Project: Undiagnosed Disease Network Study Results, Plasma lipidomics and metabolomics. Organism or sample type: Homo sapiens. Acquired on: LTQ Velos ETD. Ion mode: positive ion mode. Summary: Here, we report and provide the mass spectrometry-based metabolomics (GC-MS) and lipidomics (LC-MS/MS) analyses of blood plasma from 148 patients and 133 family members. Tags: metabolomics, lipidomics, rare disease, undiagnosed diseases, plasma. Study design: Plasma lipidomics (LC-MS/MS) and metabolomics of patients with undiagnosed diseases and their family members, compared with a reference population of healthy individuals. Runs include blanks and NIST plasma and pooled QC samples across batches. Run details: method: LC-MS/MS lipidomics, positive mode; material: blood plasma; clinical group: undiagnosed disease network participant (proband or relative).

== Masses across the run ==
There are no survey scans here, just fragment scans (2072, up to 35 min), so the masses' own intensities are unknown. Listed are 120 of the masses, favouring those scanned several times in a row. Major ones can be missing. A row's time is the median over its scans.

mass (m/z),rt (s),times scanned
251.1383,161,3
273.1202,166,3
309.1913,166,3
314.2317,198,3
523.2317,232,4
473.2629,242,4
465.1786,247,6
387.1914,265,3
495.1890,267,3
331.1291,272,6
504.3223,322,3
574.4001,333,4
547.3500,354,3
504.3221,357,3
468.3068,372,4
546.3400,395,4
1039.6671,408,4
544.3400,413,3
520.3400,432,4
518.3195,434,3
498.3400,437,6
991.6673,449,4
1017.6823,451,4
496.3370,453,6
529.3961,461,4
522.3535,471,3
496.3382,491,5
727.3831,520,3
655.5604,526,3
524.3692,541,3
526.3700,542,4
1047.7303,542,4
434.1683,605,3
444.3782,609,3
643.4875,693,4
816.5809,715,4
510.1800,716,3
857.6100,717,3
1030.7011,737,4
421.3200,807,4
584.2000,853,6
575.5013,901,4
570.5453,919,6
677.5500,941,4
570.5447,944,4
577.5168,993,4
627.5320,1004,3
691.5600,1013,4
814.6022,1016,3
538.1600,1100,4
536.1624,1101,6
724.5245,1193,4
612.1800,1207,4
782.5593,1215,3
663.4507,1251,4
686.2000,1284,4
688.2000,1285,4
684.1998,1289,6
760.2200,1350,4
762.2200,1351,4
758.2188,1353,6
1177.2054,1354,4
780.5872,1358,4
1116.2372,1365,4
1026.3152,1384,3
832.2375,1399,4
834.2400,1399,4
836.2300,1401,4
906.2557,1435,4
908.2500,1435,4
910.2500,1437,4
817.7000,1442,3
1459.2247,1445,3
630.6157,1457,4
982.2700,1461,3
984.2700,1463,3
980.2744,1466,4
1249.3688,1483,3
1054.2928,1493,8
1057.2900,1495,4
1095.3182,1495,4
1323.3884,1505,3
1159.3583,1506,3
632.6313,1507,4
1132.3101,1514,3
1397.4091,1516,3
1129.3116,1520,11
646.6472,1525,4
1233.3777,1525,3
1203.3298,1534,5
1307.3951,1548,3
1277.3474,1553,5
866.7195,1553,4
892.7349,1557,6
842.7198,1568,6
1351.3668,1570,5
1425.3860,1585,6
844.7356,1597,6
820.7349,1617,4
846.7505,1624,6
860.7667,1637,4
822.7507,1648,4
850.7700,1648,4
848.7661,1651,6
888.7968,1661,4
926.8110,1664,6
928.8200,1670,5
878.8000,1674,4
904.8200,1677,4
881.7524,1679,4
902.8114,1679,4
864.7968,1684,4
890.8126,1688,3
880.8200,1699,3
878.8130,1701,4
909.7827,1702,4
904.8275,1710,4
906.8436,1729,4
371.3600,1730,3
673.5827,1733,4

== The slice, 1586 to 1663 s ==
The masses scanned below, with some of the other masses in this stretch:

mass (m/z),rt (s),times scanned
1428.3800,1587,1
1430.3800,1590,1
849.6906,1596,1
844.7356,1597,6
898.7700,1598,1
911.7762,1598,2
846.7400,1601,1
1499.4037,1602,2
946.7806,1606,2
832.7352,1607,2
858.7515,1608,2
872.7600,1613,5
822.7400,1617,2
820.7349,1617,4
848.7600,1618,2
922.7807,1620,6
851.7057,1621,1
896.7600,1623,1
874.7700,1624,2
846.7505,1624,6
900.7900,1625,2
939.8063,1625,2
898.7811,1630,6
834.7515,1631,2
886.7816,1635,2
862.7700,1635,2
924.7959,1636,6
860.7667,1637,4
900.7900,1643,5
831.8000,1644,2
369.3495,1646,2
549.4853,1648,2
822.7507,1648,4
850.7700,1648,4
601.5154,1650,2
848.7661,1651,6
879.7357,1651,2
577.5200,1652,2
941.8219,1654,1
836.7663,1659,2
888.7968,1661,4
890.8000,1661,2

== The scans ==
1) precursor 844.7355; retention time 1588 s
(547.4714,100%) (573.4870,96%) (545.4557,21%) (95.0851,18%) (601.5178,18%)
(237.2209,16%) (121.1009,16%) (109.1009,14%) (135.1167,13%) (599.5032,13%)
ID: Level 3: TG 50:4 | C53H94O6 | [M+NH4]+. Only the total of carbons and double bonds is known.
Peak assignments: 95.0851 C7H11+; 109.1009 C8H13+; 121.1009 C9H13+; 135.1167 C10H15+; 237.2209 C16H29O+; 545.4557 C35H61O4+; 547.4714 C35H63O4+; 573.4870 C37H65O4+; 599.5032 C39H67O4+; 601.5178 C39H69O4+

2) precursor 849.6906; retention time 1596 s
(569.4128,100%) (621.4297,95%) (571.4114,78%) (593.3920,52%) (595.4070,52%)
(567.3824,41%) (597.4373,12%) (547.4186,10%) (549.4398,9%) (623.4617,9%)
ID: Elutes with scan 1, and together they fit one molecule, C53H94O6, as [M+NH4]+ there and [M+Na]+ here. The ion is then C53H94NaO6+.

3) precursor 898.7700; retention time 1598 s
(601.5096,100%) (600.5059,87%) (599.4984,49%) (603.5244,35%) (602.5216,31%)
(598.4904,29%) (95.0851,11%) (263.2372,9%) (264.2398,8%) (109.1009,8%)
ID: Ion formula C57H102NO6+; adduct and structure open. The selected precursor is its M+2 isotope peak.

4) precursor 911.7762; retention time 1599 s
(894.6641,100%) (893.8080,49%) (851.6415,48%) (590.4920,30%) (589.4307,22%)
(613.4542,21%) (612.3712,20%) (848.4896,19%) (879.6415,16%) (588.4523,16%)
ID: Best ion formula, uncertain: C57H103N2O6+. This ion alone may not settle the call.

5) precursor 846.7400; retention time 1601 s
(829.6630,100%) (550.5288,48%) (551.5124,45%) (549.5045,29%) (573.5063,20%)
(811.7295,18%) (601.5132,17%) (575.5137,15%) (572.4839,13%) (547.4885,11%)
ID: Best ion formula, uncertain: C53H98NO6+. The selected precursor is its M+2 isotope peak.

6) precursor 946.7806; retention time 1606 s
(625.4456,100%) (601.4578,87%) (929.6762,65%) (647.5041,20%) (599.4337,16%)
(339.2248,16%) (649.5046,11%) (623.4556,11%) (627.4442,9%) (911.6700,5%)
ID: Likely formula C61H100O6 ([M+NH4]+, ion C61H104NO6+). (p = 0.82).
Peak assignments: 601.4578 C41H61O3+; 623.4556 C39H61NO5+•; 625.4456 C39H61O6+; 647.5041 C43H67O4+; 649.5046 C42H67NO4+•

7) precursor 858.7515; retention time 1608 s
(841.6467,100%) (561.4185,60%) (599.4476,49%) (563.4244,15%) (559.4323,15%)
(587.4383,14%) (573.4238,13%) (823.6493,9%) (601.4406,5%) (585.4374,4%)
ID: Ion formula C54H100NO6+; adduct and structure open. A better scan would help confirm this. Much of the strong signal is not assigned to this ion.

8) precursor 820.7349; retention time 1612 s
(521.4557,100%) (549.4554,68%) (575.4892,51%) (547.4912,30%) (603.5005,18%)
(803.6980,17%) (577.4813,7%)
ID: Best ion formula, uncertain: C51H98NO6+. (p = 0.86).
Peak assignments: 521.4557 C33H61O4+; 547.4912 C32H67O6+; 575.4892 C36H65NO4+•; 577.4813 C36H65O5+

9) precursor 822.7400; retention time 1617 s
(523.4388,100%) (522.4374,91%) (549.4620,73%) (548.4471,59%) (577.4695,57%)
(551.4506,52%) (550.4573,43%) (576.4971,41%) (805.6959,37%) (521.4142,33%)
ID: Best ion formula, uncertain: C51H98NO6+. The selected precursor is its M+2 isotope peak.

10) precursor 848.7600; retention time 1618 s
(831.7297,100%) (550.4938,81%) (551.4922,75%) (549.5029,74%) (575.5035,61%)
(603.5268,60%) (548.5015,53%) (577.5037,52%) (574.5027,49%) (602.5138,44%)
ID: Best ion formula, uncertain: C53H100NO6+. The selected precursor is its M+2 isotope peak. (p = 0.82)

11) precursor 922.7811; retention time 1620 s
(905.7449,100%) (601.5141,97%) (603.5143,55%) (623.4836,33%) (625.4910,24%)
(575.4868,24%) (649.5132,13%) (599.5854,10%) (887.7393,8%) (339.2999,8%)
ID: Ion formula C59H104NO6+; adduct and structure open.

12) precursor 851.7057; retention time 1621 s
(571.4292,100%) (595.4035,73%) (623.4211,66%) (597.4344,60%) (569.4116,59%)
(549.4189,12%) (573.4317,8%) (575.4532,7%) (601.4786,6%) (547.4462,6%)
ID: Ion formula C53H96NaO6+; adduct and structure open. A better scan would help confirm this.

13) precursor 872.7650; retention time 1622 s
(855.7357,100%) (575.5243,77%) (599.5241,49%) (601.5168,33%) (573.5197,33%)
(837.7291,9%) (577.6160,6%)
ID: Best ion formula, uncertain: C55H102NO6+. (p = 0.90). Likely class: Glycerolipids.
Peak assignments: 575.5243 C34H71O6+; 599.5241 C36H71O6+; 601.5168 C39H69O4+; 837.7291 C55H97O5+ (H2O + NH3 lost)

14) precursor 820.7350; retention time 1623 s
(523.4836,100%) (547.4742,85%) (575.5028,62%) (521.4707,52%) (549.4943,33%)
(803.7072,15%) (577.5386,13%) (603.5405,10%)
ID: Ion formula C51H98NO6+; adduct and structure open.

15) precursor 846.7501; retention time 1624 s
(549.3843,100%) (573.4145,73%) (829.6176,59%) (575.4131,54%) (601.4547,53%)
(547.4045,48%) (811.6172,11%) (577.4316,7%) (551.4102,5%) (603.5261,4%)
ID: Best ion formula, uncertain: C53H100NO6+. Much of the strong signal is not assigned to this ion.

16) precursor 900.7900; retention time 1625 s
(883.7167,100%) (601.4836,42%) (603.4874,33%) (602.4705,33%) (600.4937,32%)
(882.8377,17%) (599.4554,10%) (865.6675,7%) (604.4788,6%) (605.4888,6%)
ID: Best ion formula, uncertain: C57H104NO6+. The selected precursor is its M+2 isotope peak.

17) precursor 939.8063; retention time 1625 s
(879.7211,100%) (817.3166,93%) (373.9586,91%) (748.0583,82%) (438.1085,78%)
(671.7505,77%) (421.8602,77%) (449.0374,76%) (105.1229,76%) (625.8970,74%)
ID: Best ion formula, uncertain: C59H107N2O6+. This ion alone may not settle the call.

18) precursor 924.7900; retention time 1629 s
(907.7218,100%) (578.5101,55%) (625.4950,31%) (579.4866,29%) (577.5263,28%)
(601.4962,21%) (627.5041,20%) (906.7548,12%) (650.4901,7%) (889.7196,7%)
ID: Ion formula C59H104NO6+; adduct and structure open. The selected precursor is its M+2 isotope peak.

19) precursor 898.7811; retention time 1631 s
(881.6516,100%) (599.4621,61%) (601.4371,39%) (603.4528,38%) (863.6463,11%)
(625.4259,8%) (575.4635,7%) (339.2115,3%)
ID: Best ion formula, uncertain: C57H104NO6+.

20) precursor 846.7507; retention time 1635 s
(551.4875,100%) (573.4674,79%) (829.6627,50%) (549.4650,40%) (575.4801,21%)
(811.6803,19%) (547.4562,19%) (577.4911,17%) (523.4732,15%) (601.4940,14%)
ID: Ion formula C53H100NO6+; adduct and structure open. Much of the strong signal is not assigned to this ion.

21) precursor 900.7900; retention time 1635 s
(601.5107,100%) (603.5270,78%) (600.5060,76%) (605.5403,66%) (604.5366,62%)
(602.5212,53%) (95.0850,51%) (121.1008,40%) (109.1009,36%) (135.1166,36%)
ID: Ion formula C57H104NO6+; adduct and structure open. The selected precursor is its M+2 isotope peak.

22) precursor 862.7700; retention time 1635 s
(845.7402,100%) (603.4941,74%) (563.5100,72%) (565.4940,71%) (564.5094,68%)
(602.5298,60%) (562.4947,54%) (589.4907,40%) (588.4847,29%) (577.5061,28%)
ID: Best ion formula, uncertain: C54H102NO6+. The selected precursor is its M+2 isotope peak.

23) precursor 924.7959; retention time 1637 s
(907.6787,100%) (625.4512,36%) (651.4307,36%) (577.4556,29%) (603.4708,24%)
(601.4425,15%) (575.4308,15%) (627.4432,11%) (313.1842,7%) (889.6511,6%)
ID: Best ion formula, uncertain: C59H106NO6+. Much of the strong signal is not assigned to this ion.

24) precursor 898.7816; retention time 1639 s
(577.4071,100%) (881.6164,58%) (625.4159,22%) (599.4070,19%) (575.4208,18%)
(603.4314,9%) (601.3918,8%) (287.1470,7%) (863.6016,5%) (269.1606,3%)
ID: Best ion formula, uncertain: C57H104NO6+. A better scan would help confirm this. Much of the strong signal is not assigned to this ion.

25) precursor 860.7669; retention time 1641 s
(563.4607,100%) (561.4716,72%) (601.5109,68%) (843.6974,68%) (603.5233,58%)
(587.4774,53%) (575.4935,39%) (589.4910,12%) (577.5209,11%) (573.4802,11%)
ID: Ion formula C54H102NO6+; adduct and structure open.

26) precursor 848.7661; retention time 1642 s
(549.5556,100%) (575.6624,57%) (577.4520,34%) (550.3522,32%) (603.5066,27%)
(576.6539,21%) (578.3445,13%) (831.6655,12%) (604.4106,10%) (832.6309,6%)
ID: Best ion formula, uncertain: C53H102NO6+.

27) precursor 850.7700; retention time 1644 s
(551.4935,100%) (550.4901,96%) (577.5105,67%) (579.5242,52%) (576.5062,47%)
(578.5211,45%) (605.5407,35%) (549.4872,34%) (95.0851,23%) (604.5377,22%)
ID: Ion formula C53H102NO6+; adduct and structure open. The selected precursor is its M+2 isotope peak.

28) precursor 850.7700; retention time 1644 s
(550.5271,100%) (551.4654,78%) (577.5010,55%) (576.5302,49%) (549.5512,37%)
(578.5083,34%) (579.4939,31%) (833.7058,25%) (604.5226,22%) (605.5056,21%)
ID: Best ion formula, uncertain: C53H102NO6+. The selected precursor is its M+2 isotope peak.

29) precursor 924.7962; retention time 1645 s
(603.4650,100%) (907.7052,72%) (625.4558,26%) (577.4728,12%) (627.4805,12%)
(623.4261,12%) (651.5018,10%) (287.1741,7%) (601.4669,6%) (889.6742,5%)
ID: Ion formula C59H106NO6+; adduct and structure open. A better scan would help confirm this.

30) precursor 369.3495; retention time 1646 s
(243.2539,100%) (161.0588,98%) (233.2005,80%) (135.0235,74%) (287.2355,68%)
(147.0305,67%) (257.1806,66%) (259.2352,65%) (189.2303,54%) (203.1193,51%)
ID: Ion formula C27H45+; adduct and structure open. A better scan would help confirm this. Much of the strong signal is not assigned to this ion.

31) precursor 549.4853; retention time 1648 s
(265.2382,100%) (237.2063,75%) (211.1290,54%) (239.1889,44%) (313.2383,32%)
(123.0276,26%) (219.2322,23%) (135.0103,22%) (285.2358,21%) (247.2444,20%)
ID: Ion formula C35H65O4+; adduct and structure open. A better scan would help confirm this. Much of the strong signal is not assigned to this ion.

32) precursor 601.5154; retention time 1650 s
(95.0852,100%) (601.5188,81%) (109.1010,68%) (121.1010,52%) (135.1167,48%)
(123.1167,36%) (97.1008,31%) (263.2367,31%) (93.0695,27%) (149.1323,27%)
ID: Likely formula C39H70O5 ([M+H-H2O]+, ion C39H69O4+). (p = 0.85).
Peak assignments: 93.0695 C7H9+; 95.0852 C7H11+; 97.1008 C7H13+; 109.1010 C8H13+; 121.1010 C9H13+; 123.1167 C9H15+; 135.1167 C10H15+; 149.1323 C11H17+; 263.2367 C18H31O+; 601.5188 C39H69O4+ precursor

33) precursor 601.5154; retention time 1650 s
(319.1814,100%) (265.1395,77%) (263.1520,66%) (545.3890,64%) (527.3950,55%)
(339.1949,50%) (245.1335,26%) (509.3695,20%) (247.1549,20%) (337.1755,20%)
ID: Best ion formula, uncertain: C39H69O4+. A better scan would help confirm this. Much of the strong signal is not assigned to this ion.

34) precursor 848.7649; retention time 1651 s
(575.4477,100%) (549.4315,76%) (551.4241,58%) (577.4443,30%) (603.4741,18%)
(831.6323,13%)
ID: Ion formula C53H102NO6+; adduct and structure open. A better scan would help confirm this. Much of the strong signal is not assigned to this ion.

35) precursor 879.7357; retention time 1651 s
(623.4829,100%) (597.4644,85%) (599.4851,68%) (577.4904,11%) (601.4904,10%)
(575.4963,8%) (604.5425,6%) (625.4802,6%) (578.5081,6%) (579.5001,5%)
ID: Ion formula C55H100NaO6+; adduct and structure open. A better scan would help confirm this.

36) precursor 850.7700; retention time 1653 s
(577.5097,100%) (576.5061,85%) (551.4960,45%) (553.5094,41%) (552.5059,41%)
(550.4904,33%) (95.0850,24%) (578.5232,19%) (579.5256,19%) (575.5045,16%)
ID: Best ion formula, uncertain: C53H102NO6+. The selected precursor is its M+2 isotope peak.

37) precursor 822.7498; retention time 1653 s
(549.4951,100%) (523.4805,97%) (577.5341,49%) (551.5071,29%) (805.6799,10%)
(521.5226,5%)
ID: Ion formula C51H100NO6+; adduct and structure open.

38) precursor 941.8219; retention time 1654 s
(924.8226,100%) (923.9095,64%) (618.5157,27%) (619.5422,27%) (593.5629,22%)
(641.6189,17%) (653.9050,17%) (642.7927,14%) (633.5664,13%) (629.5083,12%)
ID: Best ion formula, uncertain: C59H109N2O6+. This ion alone may not settle the call. (p = 0.74).
Peak assignments: 619.5422 C38H71N2O4+; 633.5664 C40H75NO4+•; 924.8226 C59H108N2O5+•

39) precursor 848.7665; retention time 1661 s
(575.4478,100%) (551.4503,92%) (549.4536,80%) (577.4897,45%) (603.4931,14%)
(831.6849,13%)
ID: Ion formula C53H102NO6+; adduct and structure open. A better scan would help confirm this. Much of the strong signal is not assigned to this ion.

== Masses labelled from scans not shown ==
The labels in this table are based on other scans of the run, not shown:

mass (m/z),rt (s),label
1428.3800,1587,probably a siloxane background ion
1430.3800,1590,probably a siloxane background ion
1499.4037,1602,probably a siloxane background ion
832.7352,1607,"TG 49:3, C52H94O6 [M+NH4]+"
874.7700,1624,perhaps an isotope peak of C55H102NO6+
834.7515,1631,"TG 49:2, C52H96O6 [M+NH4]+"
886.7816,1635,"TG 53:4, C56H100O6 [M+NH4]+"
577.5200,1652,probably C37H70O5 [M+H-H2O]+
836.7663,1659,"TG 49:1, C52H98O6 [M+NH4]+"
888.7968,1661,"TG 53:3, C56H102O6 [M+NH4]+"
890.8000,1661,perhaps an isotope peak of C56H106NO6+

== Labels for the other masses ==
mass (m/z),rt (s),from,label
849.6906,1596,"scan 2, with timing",probably [M+Na]+ of the molecule that gives 844.7356 (TG 50:4)
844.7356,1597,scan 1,"TG 50:4, C53H94O6 [M+NH4]+"
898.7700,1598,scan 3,perhaps an isotope peak of C57H102NO6+
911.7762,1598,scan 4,tentatively C57H103N2O6+
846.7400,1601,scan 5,perhaps an isotope peak of C53H98NO6+
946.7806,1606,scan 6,probably C61H100O6 [M+NH4]+
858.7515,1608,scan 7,probably C54H100NO6+ (the spectrum may be mixed)
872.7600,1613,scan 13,tentatively C55H102NO6+
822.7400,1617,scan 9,perhaps an isotope peak of C51H98NO6+
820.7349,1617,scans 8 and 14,tentatively C51H98NO6+
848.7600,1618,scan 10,perhaps an isotope peak of C53H100NO6+
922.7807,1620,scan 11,probably C59H104NO6+
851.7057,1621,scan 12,probably C53H96NaO6+
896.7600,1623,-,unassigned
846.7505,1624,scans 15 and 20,tentatively C53H100NO6+ (the spectrum may be mixed)
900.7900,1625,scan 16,perhaps an isotope peak of C57H104NO6+
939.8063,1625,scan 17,tentatively C59H107N2O6+
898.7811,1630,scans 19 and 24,tentatively C57H104NO6+
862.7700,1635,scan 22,perhaps an isotope peak of C54H102NO6+
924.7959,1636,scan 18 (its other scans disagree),perhaps an isotope peak of C59H104NO6+
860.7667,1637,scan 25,probably C54H102NO6+
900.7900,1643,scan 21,perhaps an isotope peak of C57H104NO6+
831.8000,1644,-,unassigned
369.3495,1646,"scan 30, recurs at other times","probably C27H45+ (the spectrum may be mixed) (perhaps background, or a peak's tail)"
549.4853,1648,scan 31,probably C35H65O4+ (the spectrum may be mixed)
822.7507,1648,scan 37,probably C51H100NO6+
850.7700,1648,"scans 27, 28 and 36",perhaps an isotope peak of C53H102NO6+
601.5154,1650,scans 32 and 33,probably C39H70O5 [M+H-H2O]+
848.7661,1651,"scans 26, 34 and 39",tentatively C53H102NO6+
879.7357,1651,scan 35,probably C55H100NaO6+
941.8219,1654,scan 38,tentatively C59H109N2O6+

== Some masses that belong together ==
- At 1597 s, 2 masses probably come from one molecule, TG 50:4 (C53H94O6): 844.7356 [M+NH4]+ and 849.6906 [M+Na]+.